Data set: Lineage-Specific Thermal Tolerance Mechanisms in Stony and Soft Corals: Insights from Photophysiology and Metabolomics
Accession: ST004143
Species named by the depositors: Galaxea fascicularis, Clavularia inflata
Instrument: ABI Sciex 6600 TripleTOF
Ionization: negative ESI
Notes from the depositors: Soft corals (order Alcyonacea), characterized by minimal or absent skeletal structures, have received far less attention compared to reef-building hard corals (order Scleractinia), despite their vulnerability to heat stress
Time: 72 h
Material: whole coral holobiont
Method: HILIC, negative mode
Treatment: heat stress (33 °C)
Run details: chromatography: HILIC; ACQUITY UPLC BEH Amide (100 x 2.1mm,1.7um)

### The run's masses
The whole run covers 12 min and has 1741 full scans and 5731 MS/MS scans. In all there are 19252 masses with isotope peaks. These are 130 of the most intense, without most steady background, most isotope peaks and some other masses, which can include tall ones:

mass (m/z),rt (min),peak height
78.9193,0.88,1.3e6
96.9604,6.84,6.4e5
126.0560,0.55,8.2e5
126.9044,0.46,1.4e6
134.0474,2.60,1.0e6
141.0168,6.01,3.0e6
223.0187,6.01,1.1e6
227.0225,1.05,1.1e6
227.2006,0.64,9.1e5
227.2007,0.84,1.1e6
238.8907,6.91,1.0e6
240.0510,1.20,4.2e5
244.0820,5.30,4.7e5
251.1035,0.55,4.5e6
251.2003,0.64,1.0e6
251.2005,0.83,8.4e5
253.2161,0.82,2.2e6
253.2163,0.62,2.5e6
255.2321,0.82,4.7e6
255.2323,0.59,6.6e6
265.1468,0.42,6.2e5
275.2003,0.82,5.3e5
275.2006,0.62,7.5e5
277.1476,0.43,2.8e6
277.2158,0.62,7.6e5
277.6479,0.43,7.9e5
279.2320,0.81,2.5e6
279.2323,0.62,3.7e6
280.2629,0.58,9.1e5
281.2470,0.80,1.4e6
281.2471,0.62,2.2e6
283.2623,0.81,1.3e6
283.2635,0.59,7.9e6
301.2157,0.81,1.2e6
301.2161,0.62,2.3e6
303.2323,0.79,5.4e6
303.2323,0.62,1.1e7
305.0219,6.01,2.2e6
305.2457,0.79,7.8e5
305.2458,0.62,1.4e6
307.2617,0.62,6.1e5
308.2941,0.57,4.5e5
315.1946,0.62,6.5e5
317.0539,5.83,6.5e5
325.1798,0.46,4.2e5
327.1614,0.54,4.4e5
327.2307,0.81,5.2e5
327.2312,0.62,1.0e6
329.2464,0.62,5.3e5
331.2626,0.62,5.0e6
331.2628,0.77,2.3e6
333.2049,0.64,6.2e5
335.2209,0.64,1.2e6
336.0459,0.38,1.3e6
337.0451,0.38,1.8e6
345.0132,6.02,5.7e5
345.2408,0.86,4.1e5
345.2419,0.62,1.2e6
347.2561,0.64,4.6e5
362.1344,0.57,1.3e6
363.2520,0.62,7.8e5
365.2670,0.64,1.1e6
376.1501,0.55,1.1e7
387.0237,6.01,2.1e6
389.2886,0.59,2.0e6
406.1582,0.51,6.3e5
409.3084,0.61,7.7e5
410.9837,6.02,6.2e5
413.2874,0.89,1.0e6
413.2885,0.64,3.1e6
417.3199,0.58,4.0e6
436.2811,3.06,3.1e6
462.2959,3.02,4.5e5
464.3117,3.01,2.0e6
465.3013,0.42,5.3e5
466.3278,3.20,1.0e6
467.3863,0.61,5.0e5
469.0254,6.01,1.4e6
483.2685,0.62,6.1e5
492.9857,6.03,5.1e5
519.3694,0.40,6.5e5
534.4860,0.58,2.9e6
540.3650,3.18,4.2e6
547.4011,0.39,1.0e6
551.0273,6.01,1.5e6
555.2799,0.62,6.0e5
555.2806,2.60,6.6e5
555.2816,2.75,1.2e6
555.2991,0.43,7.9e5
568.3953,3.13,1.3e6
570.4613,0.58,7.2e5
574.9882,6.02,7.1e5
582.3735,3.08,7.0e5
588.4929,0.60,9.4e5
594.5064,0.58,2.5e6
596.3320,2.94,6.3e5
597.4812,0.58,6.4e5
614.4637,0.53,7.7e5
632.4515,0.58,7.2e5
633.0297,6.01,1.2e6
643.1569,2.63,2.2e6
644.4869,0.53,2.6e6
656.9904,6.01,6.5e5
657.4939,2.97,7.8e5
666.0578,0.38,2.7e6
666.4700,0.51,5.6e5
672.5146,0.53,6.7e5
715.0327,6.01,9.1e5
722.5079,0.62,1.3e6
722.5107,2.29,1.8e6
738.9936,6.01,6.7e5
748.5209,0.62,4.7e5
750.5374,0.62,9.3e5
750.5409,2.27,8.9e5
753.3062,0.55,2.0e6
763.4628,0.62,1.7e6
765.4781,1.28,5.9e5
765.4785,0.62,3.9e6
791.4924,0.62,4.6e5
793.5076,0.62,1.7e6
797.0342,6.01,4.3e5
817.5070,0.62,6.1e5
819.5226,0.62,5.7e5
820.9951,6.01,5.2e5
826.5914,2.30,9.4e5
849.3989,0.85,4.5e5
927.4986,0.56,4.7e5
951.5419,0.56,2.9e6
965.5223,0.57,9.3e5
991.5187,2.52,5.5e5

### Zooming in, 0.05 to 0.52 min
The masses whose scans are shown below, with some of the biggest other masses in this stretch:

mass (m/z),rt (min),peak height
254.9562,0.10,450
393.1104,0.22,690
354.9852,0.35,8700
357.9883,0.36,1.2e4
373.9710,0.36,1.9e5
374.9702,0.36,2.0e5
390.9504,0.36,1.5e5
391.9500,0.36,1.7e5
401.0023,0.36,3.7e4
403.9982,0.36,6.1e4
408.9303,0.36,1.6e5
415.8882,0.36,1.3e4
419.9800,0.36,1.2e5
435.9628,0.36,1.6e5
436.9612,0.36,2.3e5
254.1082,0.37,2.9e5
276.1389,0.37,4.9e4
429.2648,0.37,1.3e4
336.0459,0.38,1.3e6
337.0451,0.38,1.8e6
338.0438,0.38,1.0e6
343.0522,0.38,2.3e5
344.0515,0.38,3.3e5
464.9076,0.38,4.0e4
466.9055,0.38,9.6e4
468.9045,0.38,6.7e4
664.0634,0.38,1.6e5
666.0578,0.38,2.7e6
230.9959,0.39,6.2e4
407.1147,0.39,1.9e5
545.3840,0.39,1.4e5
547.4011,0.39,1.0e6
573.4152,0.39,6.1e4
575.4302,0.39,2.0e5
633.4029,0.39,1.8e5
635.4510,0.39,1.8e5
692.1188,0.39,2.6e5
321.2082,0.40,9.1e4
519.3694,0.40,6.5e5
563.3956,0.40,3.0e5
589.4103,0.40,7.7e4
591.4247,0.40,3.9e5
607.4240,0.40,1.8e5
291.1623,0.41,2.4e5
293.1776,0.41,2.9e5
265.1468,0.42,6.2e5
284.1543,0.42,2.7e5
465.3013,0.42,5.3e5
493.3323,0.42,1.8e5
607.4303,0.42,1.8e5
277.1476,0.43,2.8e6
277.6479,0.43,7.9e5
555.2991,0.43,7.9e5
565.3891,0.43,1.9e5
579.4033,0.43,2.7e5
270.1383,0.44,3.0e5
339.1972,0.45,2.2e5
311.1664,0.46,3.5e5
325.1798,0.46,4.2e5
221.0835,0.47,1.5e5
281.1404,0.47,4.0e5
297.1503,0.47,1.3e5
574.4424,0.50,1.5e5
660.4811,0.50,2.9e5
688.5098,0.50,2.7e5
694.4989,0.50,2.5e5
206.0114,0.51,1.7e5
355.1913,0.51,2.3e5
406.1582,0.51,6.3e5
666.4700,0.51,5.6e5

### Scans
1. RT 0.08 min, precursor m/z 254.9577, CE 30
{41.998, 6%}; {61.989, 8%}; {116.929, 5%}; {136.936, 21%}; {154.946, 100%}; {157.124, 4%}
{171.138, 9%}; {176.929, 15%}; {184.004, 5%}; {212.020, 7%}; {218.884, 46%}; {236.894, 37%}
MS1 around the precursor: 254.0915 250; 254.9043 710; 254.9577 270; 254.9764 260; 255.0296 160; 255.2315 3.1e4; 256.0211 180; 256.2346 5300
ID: Likely inorganic or metal-containing ion. The spectrum may be mixed.

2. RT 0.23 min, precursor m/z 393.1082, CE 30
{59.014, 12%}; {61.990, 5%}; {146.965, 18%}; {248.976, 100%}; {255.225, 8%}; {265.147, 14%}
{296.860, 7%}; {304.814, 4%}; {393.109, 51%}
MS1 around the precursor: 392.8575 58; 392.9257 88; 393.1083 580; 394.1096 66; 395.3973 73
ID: Tentative composition C18H19N2O8-. The selected precursor is its M+2 isotope peak.

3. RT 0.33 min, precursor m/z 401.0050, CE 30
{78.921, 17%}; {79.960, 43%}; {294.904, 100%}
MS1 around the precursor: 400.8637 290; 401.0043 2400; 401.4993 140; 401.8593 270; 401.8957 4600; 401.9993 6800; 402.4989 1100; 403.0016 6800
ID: Likely multiply charged ion. Another ion of the same compound would help confirm this.

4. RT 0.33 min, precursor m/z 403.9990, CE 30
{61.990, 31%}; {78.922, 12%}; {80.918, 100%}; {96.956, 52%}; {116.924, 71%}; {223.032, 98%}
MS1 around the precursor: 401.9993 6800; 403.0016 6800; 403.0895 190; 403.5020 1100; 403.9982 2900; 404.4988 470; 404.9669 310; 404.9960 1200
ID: Likely multiply charged ion. Another ion of the same compound would help confirm this.

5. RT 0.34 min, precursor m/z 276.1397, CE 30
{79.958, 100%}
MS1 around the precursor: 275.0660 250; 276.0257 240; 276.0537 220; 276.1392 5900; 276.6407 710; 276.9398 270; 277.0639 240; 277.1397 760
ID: Likely multiply charged ion. Another ion of the same compound would help confirm this.

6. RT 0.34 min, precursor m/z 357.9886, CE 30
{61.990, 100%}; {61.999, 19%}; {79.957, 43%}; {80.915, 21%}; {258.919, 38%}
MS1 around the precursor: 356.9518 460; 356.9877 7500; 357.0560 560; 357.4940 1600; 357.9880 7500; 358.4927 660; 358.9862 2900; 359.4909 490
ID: Formula candidates: C9H12NO10S2- 0.32.

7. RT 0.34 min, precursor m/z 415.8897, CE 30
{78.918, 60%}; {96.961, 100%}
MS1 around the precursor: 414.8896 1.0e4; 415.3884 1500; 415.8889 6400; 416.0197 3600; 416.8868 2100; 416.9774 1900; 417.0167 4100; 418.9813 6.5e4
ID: Likely inorganic or metal-containing ion. This scan alone may not settle the call.

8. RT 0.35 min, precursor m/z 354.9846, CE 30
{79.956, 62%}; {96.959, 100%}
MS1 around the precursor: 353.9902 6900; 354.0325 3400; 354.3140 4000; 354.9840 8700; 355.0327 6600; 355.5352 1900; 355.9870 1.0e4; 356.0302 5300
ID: No confident match or formula. The spectrum may be mixed.

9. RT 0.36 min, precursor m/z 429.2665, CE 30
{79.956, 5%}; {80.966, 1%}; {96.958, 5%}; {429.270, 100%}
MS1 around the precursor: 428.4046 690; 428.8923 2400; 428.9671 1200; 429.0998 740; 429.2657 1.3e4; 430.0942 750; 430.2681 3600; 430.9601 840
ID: Tentative composition C23H41O5S-.
Structure candidates for C23H42O5S [M-H]-, most likely first:
  0.37 CCCCCCCCCCCCCCCCOC1=CC=C(OS(=O)(=O)O)CC1C
  0.63 other
Peak formulas, by exact mass:
  80.966: HO3S-
  96.958: HO4S-
  429.270: C23H41O5S- precursor

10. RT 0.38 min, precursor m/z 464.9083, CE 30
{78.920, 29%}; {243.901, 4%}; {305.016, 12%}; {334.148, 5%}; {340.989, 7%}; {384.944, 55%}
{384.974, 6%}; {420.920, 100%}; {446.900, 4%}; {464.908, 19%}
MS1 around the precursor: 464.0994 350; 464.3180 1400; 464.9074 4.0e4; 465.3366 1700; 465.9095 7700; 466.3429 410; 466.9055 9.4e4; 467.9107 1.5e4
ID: Likely inorganic or metal-containing ion.

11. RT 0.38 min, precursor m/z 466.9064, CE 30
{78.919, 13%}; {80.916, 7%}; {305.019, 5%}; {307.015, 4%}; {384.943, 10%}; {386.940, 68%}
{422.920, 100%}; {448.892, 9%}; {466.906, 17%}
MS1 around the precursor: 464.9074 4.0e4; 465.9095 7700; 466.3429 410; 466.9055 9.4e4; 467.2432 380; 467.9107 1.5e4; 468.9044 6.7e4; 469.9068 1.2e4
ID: Likely inorganic or metal-containing ion.

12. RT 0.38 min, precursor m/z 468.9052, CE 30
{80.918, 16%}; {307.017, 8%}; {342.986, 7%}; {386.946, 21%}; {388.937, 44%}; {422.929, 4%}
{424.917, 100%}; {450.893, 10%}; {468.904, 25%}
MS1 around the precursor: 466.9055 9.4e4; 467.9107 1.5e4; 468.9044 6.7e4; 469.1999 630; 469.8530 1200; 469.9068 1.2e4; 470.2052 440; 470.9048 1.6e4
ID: Likely inorganic or metal-containing ion.

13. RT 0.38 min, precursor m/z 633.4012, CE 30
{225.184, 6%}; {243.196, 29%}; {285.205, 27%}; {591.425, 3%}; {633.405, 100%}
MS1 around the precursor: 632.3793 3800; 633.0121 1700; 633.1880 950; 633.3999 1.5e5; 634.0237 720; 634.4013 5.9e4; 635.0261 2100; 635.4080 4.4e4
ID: Formula candidates: C36H57O9- 0.19.

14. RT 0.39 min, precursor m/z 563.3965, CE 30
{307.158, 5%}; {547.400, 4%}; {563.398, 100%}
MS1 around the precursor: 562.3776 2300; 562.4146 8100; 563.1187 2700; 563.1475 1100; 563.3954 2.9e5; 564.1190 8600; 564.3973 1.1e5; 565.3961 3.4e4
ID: Tentative composition C33H55O7-. Another ion of the same compound would help confirm this.

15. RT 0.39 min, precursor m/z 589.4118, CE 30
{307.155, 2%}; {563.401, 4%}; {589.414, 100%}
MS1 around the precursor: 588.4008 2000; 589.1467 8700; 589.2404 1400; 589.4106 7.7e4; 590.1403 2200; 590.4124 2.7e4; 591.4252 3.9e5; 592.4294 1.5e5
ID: Tentative composition C35H57O7-. This scan alone may not settle the call.

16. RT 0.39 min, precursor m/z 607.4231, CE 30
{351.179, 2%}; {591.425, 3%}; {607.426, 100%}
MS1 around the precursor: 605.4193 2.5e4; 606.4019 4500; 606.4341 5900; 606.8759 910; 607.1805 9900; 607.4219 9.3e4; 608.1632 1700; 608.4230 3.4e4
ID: Tentative composition C35H59O8-. Another ion of the same compound would help confirm this.

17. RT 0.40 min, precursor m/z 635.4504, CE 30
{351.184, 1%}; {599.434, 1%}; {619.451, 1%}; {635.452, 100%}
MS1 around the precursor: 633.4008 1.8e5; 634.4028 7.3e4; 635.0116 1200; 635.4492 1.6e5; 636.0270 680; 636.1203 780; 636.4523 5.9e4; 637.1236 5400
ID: Tentative composition C37H63O8-.
Peak formulas, by exact mass:
  351.184: C19H27O6-
  599.434: C37H59O6- (loss of 2 H2O)
  635.452: C37H63O8- precursor

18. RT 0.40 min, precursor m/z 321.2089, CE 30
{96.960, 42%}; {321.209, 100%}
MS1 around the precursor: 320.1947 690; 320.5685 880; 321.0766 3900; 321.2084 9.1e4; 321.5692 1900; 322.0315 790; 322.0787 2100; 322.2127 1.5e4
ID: Ion C16H33O4S-, likely [M-H]- of C16H34O4S; structure open. Likely class: Organic sulfuric acids and derivatives.
Structure candidates for C16H34O4S [M-H]-, most likely first:
  0.29 Hexadecyl sulfate, CCCCCCCCCCCCCCCCOS(=O)(=O)O
  0.08 7-methylpentadecyl hydrogen sulfate, CCCCCCCCC(C)CCCCCCOS(=O)(=O)O
  0.08 2-hexyldecyl hydrogen sulfate, CCCCCCCCC(CCCCCC)COS(=O)(=O)O
  0.07 hexadecan-2-yl hydrogen sulfate, CCCCCCCCCCCCCCC(C)OS(=O)(=O)O
  0.06 hexadecan-8-yl hydrogen sulfate, CCCCCCCCC(CCCCCCC)OS(=O)(=O)O
  0.42 other
Peak formulas, by exact mass:
  96.960: HO4S-
  321.209: C16H33O4S- precursor

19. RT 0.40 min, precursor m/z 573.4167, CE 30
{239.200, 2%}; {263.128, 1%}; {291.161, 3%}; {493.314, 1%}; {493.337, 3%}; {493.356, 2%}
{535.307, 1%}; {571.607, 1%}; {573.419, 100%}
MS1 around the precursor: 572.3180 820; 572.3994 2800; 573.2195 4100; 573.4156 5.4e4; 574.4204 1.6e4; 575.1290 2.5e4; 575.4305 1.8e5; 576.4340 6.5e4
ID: Formula candidates: C32H61O6S- 0.48.

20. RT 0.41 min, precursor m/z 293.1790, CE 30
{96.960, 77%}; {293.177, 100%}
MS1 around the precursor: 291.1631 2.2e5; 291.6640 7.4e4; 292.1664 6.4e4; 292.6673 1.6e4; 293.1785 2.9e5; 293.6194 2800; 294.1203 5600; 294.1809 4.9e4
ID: Ion C14H29O4S-, likely [M-H]- of C14H30O4S; structure open. Likely class: Organic sulfuric acids and derivatives.
Peak formulas, by exact mass:
  96.960: HO4S- (loss of C14H28)
  293.177: C14H29O4S- precursor

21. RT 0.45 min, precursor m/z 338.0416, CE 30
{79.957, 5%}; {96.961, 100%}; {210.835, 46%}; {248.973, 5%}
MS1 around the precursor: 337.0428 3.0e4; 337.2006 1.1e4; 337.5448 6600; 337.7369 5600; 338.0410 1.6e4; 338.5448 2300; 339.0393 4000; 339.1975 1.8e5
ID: Likely multiply charged ion. Another ion of the same compound would help confirm this.

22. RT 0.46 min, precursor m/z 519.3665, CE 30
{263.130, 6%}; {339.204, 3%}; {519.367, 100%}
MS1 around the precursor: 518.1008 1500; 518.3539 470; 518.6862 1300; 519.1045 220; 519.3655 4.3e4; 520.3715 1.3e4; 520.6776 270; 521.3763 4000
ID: The ion is C31H51O6-.
Peak formulas, by exact mass:
  263.130: C15H19O4-
  519.367: C31H51O6- precursor

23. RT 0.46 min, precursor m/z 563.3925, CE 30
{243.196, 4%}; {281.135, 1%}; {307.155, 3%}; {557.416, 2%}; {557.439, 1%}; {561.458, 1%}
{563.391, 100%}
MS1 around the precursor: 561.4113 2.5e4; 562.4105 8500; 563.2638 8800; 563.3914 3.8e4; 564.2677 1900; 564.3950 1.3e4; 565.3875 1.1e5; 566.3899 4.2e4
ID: Tentative composition C33H55O7-. Another ion of the same compound would help confirm this.
Peak formulas, by exact mass:
  243.196: C14H27O3-
  281.135: C22H17-
  307.155: C17H23O5-
  563.391: C33H55O7- precursor

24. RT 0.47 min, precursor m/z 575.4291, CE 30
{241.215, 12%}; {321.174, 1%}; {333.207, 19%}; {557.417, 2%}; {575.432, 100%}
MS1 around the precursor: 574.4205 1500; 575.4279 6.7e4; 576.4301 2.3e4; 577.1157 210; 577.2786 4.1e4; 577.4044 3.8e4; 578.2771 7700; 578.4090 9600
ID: Tentative composition C35H59O6-. This scan alone may not settle the call.
Peak formulas, by exact mass:
  241.215: C15H29O2-
  333.207: C20H29O4-
  557.417: C35H57O5- (loss of H2O)
  575.432: C35H59O6- precursor

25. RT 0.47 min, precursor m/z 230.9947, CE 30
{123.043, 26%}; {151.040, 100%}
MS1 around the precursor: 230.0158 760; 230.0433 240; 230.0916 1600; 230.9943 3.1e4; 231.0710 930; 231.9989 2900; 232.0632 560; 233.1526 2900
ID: Ion C8H7O6S-, likely [M-H]- of C8H8O6S; structure open. Likely class: Organic sulfuric acids and derivatives.
Peak formulas, by exact mass:
  123.043: C7H7O2- (loss of CO4S)
  151.040: C8H7O3- (loss of SO3)

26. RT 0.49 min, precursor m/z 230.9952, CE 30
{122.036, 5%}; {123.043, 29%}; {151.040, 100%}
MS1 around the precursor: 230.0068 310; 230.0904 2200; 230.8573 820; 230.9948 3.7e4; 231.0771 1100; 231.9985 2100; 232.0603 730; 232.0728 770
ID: Ion C8H7O6S-, likely [M-H]- of C8H8O6S; structure open. Likely class: Organic sulfuric acids and derivatives.
Peak formulas, by exact mass:
  123.043: C7H7O2- (loss of CO4S)
  151.040: C8H7O3- (loss of SO3)

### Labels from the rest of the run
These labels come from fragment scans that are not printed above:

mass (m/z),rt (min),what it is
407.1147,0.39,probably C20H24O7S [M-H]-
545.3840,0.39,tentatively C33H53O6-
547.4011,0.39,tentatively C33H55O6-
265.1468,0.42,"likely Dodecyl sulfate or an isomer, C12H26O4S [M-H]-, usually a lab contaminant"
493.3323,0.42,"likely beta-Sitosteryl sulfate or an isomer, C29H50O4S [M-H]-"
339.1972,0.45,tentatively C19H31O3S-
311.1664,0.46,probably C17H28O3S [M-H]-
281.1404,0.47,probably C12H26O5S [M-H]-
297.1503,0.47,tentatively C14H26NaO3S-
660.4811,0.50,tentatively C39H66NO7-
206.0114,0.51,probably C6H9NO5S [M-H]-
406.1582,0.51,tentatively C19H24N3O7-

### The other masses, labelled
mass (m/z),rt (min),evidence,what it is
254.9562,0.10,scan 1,probably an inorganic or metal-containing ion
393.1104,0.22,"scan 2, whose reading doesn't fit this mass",unlabelled
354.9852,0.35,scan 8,unlabelled
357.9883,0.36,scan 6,unlabelled
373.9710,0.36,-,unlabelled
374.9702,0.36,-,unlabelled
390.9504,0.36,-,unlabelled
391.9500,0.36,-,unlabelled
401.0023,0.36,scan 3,probably a multiply charged ion
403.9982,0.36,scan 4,probably a multiply charged ion
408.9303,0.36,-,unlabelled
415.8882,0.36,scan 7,probably an inorganic or metal-containing ion
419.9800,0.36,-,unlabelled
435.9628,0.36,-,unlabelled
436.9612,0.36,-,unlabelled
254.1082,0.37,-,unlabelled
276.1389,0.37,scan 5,probably a multiply charged ion
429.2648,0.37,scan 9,tentatively C23H41O5S-
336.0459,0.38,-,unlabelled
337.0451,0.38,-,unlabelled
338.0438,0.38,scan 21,probably a multiply charged ion
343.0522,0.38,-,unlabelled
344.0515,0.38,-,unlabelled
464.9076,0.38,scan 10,probably an inorganic or metal-containing ion
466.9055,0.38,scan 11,probably an inorganic or metal-containing ion
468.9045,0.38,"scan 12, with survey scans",probably an isotope peak of 466.9055
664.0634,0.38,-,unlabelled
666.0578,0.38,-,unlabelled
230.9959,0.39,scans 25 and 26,probably C8H8O6S [M-H]-
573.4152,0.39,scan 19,unlabelled
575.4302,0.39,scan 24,tentatively C35H59O6-
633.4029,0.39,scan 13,unlabelled
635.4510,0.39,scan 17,tentatively C37H63O8-
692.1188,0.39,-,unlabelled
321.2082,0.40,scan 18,probably C16H34O4S [M-H]-
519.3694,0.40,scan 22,C31H51O6-
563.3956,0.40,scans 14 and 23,tentatively C33H55O7-
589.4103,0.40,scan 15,tentatively C35H57O7-
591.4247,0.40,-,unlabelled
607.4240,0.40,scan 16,tentatively C35H59O8-
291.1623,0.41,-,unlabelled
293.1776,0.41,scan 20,probably C14H30O4S [M-H]-
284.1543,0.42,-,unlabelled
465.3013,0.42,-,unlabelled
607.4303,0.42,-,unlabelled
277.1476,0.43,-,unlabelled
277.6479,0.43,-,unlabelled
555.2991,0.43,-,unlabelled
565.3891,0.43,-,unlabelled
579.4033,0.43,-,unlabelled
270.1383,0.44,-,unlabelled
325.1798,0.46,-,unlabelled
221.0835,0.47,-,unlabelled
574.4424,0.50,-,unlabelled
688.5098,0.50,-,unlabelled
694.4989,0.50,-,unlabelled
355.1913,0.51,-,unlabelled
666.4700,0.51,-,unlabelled